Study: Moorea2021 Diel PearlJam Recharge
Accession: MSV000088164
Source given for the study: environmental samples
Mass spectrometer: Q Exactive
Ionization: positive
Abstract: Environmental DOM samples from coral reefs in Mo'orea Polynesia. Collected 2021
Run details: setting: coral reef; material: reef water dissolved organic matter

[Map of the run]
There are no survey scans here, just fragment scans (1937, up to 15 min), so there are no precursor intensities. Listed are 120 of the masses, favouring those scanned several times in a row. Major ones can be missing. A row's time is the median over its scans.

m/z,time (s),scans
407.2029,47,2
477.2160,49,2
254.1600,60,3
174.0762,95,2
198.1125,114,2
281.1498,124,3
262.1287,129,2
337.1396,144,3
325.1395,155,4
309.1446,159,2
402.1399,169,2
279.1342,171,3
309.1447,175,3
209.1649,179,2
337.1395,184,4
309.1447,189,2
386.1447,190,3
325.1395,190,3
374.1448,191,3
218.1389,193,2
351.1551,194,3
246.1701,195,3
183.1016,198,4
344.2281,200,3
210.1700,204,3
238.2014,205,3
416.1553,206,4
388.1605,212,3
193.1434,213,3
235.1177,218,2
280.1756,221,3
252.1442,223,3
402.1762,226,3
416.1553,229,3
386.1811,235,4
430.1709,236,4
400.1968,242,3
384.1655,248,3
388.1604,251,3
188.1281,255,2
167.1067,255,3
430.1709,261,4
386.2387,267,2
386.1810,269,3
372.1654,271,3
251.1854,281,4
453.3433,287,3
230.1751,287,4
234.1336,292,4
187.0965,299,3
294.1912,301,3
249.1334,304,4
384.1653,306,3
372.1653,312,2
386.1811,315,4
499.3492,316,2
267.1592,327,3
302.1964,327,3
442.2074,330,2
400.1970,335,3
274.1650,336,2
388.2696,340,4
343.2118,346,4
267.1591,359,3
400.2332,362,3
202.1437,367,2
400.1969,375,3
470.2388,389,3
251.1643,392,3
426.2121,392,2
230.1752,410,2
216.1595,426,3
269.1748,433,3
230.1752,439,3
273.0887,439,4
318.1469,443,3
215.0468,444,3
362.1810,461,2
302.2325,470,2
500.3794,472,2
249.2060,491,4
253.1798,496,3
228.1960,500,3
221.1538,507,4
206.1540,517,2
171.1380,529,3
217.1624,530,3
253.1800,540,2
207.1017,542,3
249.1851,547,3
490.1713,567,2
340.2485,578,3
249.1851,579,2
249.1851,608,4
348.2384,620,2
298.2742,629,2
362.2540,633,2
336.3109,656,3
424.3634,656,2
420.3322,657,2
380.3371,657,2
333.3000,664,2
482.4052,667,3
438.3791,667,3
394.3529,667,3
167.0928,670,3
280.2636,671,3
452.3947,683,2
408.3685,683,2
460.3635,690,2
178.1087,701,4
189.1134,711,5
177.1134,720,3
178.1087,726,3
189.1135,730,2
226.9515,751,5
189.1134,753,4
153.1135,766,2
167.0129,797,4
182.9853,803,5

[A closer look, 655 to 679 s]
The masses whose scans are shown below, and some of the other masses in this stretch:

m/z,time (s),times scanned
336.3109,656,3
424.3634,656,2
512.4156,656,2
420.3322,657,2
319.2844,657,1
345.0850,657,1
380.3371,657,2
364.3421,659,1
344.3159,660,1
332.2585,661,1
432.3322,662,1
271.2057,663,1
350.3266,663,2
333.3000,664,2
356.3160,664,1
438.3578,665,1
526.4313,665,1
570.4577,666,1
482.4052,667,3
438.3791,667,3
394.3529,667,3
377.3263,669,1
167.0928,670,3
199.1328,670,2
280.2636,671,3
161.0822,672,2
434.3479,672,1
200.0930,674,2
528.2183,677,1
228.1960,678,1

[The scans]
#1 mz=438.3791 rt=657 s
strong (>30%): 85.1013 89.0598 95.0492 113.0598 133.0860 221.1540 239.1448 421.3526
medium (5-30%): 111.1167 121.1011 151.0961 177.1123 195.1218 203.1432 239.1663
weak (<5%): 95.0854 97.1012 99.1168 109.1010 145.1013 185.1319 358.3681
Ion C23H52NO6+, likely [M+NH4]+ of C23H48O6; structure open. Class: Organooxygen compounds.
Peak formulas, by exact mass: 85.1013 C6H13+ | 95.0492 C6H7O+ | 95.0854 C7H11+ | 97.1012 C7H13+ | 111.1167 C8H15+ | 113.0598 C6H9O2+ | 121.1011 C9H13+ | 151.0961 C6H15O4+ | 203.1432 C14H19O+ | 221.1540 C14H21O2+ | 421.3526 C23H49O6+ loss of NH3

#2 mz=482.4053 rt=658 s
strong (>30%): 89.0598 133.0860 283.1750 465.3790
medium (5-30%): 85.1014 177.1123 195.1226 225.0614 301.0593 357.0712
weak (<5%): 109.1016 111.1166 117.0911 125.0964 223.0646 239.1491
Ion C25H56NO7+, likely [M+NH4]+ of C25H52O7; structure open. Class: Organooxygen compounds.
Peak formulas, by exact mass: 85.1014 C6H13+ | 111.1166 C8H15+ | 195.1226 C8H19O5+ | 239.1491 C10H23O6+ | 283.1750 C12H27O7+ | 465.3790 C25H53O7+ loss of NH3

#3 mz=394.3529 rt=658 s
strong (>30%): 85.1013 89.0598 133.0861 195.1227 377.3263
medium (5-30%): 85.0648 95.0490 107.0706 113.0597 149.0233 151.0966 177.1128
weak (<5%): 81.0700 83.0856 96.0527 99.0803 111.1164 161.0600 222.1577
Ion C21H48NO5+, likely [M+NH4]+ of C21H44O5; structure open. Class: Organooxygen compounds.
Ranked candidates for C21H44O5 [M+NH4]+: 2-[2-[2-(2-tridecoxyethoxy)ethoxy]ethoxy]ethanol, CCCCCCCCCCCCCOCCOCCOCCOCCO: 0.39 | 2-[2-[2-[2-(11-methyldodecoxy)ethoxy]ethoxy]ethoxy]ethanol, CC(C)CCCCCCCCCCOCCOCCOCCOCCO: 0.11 | CCCCCCCCCC(C)CCOCCOCCOCCOCCO (in silico): 0.03 | none of these: 0.47
Peak formulas, by exact mass: 81.0700 C6H9+ | 85.0648 C5H9O+ | 85.1013 C6H13+ | 95.0490 C6H7O+ | 107.0706 C4H11O3+ | 111.1164 C8H15+ | 113.0597 C6H9O2+ | 151.0966 C6H15O4+ | 195.1227 C8H19O5+ | 377.3263 C21H45O5+ loss of NH3

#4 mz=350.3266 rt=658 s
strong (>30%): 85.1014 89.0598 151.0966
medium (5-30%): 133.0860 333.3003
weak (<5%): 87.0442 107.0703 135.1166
[M+NH4]+ of C19H40O4; a weak lead is 2-[2-(2-tridecoxyethoxy)ethoxy]ethanol, CCCCCCCCCCCCCOCCOCCOCCO or something close to it. Class: Organooxygen compounds.
Peak formulas, by exact mass: 85.1014 C6H13+ | 87.0442 C4H7O2+ | 107.0703 C4H11O3+ | 151.0966 C6H15O4+ | 333.3003 C19H41O4+ loss of NH3

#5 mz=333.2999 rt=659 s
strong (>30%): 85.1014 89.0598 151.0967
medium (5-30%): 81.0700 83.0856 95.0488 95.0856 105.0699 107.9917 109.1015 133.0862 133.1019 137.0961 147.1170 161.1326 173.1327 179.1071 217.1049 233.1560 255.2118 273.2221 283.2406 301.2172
Appears at about the same time as scan 4, and together they fit one molecule, C19H40O4, as [M+NH4]+ there and [M+H]+ here. [M+H]+ of C19H40O4; a weak lead is 2-[2-(2-tridecoxyethoxy)ethoxy]ethanol, CCCCCCCCCCCCCOCCOCCOCCO or something close to it. Class: Organooxygen compounds.
Ranked candidates for C19H40O4 [M+H]+: 2-[2-(2-tridecoxyethoxy)ethoxy]ethanol, CCCCCCCCCCCCCOCCOCCOCCO: 0.17 | none of these: 0.83
Peak formulas, by exact mass: 81.0700 C6H9+ | 83.0856 C6H11+ | 85.1014 C6H13+ | 95.0488 C6H7O+ | 95.0856 C7H11+ | 105.0699 C8H9+ | 109.1015 C8H13+ | 133.1019 C10H13+ | 137.0961 C9H13O+ | 147.1170 C11H15+ | 151.0967 C6H15O4+ | 161.1326 C12H17+

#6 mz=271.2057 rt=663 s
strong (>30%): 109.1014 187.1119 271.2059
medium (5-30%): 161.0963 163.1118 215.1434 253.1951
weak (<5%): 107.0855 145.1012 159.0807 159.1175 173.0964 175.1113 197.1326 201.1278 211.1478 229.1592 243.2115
Ion formula C19H27O+; adduct and structure open.
Peak formulas, by exact mass: 107.0855 C8H11+ | 109.1014 C8H13+ | 159.0807 C11H11O+ | 159.1175 C12H15+ | 161.0963 C11H13O+ | 163.1118 C11H15O+ | 173.0964 C12H13O+ loss of C7H14 | 187.1119 C13H15O+ loss of C6H12 | 197.1326 C15H17+ loss of C4H10O | 201.1278 C14H17O+ loss of C5H10 | 215.1434 C15H19O+ loss of C4H8 | 229.1592 C16H21O+ loss of C3H6 | 243.2115 C18H27+ loss of CO | 253.1951 C19H25+ loss of H2O | 271.2059 C19H27O+ (precursor)

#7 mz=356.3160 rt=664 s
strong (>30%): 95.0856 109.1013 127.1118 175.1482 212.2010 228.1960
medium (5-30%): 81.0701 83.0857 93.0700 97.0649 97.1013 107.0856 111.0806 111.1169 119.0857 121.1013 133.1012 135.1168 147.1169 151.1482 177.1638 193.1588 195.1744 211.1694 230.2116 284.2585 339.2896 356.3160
Ion formula C21H42NO3+; adduct and structure open.
Peak formulas, by exact mass: 81.0701 C6H9+ | 83.0857 C6H11+ | 93.0700 C7H9+ | 95.0856 C7H11+ | 97.0649 C6H9O+ | 97.1013 C7H13+ | 107.0856 C8H11+ | 109.1013 C8H13+ | 111.0806 C7H11O+ | 111.1169 C8H15+ | 119.0857 C9H11+ | 121.1013 C9H13+ | 127.1118 C8H15O+ | 133.1012 C10H13+ | 135.1168 C10H15+ | 147.1169 C11H15+ | 151.1482 C11H19+ | 175.1482 C13H19+ | 177.1638 C13H21+ | 193.1588 C13H21O+ | 195.1744 C13H23O+ | 211.1694 C13H23O2+ | 212.2010 C13H26NO+ | 228.1960 C13H26NO2+ | 230.2116 C13H28NO2+ | 284.2585 C17H34NO2+ loss of C4H8O | 339.2896 C21H39O3+ loss of NH3 | 356.3160 C21H42NO3+ (precursor)

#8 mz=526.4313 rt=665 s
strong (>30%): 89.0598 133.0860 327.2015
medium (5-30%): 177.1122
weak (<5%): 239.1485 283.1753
Ion C27H60NO8+, likely [M+NH4]+ of C27H56O8; structure open. Class: Organooxygen compounds.
Ranked candidates for C27H56O8 [M+NH4]+: CCCCCCCCCCCCCOCCOCCOCCOCCOCCOCCOCCO: 0.19 | CCCCCCCCCCCC(C)OCCOCCOCCOCCOCCOCCOCCO (in silico): 0.10 | none of these: 0.71
Peak formulas, by exact mass: 239.1485 C10H23O6+ | 327.2015 C14H31O8+

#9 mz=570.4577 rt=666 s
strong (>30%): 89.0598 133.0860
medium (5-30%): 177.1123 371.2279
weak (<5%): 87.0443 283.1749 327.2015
Ion C29H64NO9+, likely [M+NH4]+ of C29H60O9; structure open. Class: Organooxygen compounds.
Ranked candidates for C29H60O9 [M+NH4]+: CCCCCCCCCCCC(C)OCCOCCOCCOCCOCCOCCOCCOCCO: 0.26 | CCCCCCCCCCCCCOCCOCCOCCOCCOCCOCCOCCOCCO: 0.14 | CCCCCCCCCCC(CC)OCCOCCOCCOCCOCCOCCOCCOCCO (in silico): 0.04 | CCCCCCC(CCCCCC)OCCOCCOCCOCCOCCOCCOCCOCCO (in silico): 0.03 | none of these: 0.53
Peak formulas, by exact mass: 89.0598 C4H9O2+ | 133.0860 C6H13O3+ | 177.1123 C8H17O4+ | 371.2279 C16H35O9+

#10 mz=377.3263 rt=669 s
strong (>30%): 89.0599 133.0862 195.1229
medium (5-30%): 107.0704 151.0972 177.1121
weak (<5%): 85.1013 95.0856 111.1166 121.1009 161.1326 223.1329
Comes out with scan 3, and the two masses fit one molecule, C21H44O5, as [M+NH4]+ there and [M+H]+ here. So this ion is probably C21H45O5+.
Ranked candidates for C21H44O5 [M+H]+: 2-[2-[2-(2-tridecoxyethoxy)ethoxy]ethoxy]ethanol, CCCCCCCCCCCCCOCCOCCOCCOCCO: 0.46 | 2-[2-[2-[2-(11-methyldodecoxy)ethoxy]ethoxy]ethoxy]ethanol, CC(C)CCCCCCCCCCOCCOCCOCCOCCO: 0.03 | none of these: 0.51
Peak formulas, by exact mass: 95.0856 C7H11+ | 107.0704 C4H11O3+ | 151.0972 C6H15O4+ | 195.1229 C8H19O5+

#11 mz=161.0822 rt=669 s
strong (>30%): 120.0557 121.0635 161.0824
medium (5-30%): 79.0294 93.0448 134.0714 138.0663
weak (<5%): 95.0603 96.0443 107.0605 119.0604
Ion formula C8H9N4+; adduct and structure open.
Peak formulas, by exact mass: 79.0294 C4H3N2+ loss of C4H6N2 | 93.0448 C5H5N2+ loss of C3H4N2 | 95.0603 C5H7N2+ loss of C3H2N2 | 107.0605 C6H7N2+ loss of C2H2N2 | 119.0604 C7H7N2+ loss of CH2N2 | 120.0557 C6H6N3+ loss of C2H3N | 121.0635 C6H7N3+• | 134.0714 C7H8N3+ loss of HCN | 161.0824 C8H9N4+ (precursor)

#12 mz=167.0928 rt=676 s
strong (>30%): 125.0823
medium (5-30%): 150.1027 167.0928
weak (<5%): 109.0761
Ion C7H11N4O+, likely [M+H]+ of C7H10N4O; structure open. Class: Organonitrogen compounds.
Ranked candidates for C7H10N4O [M+H]+: CC(=O)Nc1nc(C)nc(C)n1 (in silico): 0.06 | CC(=O)Nc1nnc(C)c(C)n1 (in silico): 0.05 | N-[6-(methylamino)pyrimidin-4-yl]acetamide, CNc1cc(NC(C)=O)ncn1: 0.04 | none of these: 0.85
Peak formulas, by exact mass: 125.0823 C5H9N4+ loss of C2H2O | 167.0928 C7H11N4O+ (precursor)

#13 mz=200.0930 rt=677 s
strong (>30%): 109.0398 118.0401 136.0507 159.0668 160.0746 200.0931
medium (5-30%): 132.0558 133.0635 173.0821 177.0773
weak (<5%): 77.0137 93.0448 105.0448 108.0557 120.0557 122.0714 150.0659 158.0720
Ion formula C10H10N5+; adduct and structure open.
Peak formulas, by exact mass: 77.0137 C4HN2+ | 105.0448 C6H5N2+ loss of C4H5N3 | 118.0401 C6H4N3+ loss of C4H6N2 | 120.0557 C6H6N3+ loss of C4H4N2 | 122.0714 C6H8N3+ loss of C4H2N2 | 132.0558 C7H6N3+ loss of C3H4N2 | 133.0635 C7H7N3+• | 159.0668 C8H7N4+ loss of C2H3N | 160.0746 C8H8N4+• | 173.0821 C9H9N4+ loss of HCN | 200.0931 C10H10N5+ (precursor)

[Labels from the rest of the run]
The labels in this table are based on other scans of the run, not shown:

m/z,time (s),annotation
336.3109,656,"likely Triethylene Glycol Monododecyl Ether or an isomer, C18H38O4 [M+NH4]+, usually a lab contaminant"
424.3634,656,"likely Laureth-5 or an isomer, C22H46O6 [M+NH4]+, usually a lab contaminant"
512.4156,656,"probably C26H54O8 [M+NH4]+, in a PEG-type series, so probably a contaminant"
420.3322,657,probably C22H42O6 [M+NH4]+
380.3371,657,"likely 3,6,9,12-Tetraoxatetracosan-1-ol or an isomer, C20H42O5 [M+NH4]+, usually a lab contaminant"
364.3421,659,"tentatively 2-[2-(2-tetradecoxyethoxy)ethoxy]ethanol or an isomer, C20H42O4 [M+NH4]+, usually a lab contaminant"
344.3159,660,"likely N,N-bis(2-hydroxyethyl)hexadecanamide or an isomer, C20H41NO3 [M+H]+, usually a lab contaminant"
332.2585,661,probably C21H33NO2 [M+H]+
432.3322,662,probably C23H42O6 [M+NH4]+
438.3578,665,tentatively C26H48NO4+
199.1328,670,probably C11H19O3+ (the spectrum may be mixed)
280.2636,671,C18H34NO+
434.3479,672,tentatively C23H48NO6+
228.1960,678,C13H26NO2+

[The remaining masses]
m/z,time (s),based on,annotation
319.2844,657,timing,"probably [M+H]+ of the molecule that gives 336.3109 (likely Triethylene Glycol Monododecyl Ether or an isomer), usually a lab contaminant"
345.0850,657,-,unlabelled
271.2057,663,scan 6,C19H27O+
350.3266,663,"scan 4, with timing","probably [M+NH4]+ of the molecule that gives 333.3000 (tentatively 2-[2-(2-tridecoxyethoxy)ethoxy]ethanol or an isomer), usually a lab contaminant"
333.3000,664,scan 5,"tentatively 2-[2-(2-tridecoxyethoxy)ethoxy]ethanol or an isomer, C19H40O4 [M+H]+, usually a lab contaminant"
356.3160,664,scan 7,C21H42NO3+
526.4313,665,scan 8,"probably C27H56O8 [M+NH4]+, in a PEG-type series, so probably a contaminant"
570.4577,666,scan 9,"probably C29H60O9 [M+NH4]+, in a PEG-type series, so probably a contaminant"
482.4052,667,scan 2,"probably C25H52O7 [M+NH4]+, in a PEG-type series, so probably a contaminant"
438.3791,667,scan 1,"probably C23H48O6 [M+NH4]+, in a PEG-type series, so probably a contaminant"
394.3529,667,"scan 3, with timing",probably [M+NH4]+ of the molecule that gives 377.3263 (C21H44O5)
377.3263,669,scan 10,probably C21H44O5 [M+H]+
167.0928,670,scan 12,probably C7H10N4O [M+H]+
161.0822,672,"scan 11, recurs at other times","C8H9N4+ (perhaps background, or a peak's tail)"
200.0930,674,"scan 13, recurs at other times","C10H10N5+ (perhaps background, or a peak's tail)"
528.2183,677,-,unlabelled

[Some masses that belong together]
- At 656 s, 2 masses probably come from one molecule, likely Triethylene Glycol Monododecyl Ether or an isomer (C18H38O4), usually a lab contaminant: 336.3109 [M+NH4]+ and 319.2844 [M+H]+.
- At 664 s, 2 masses probably come from one molecule, tentatively 2-[2-(2-tridecoxyethoxy)ethoxy]ethanol or an isomer (C19H40O4), usually a lab contaminant: 333.3000 [M+H]+ and 350.3266 [M+NH4]+.
- At 669 s, 2 masses probably come from one molecule, C21H44O5: 377.3263 [M+H]+ and 394.3529 [M+NH4]+.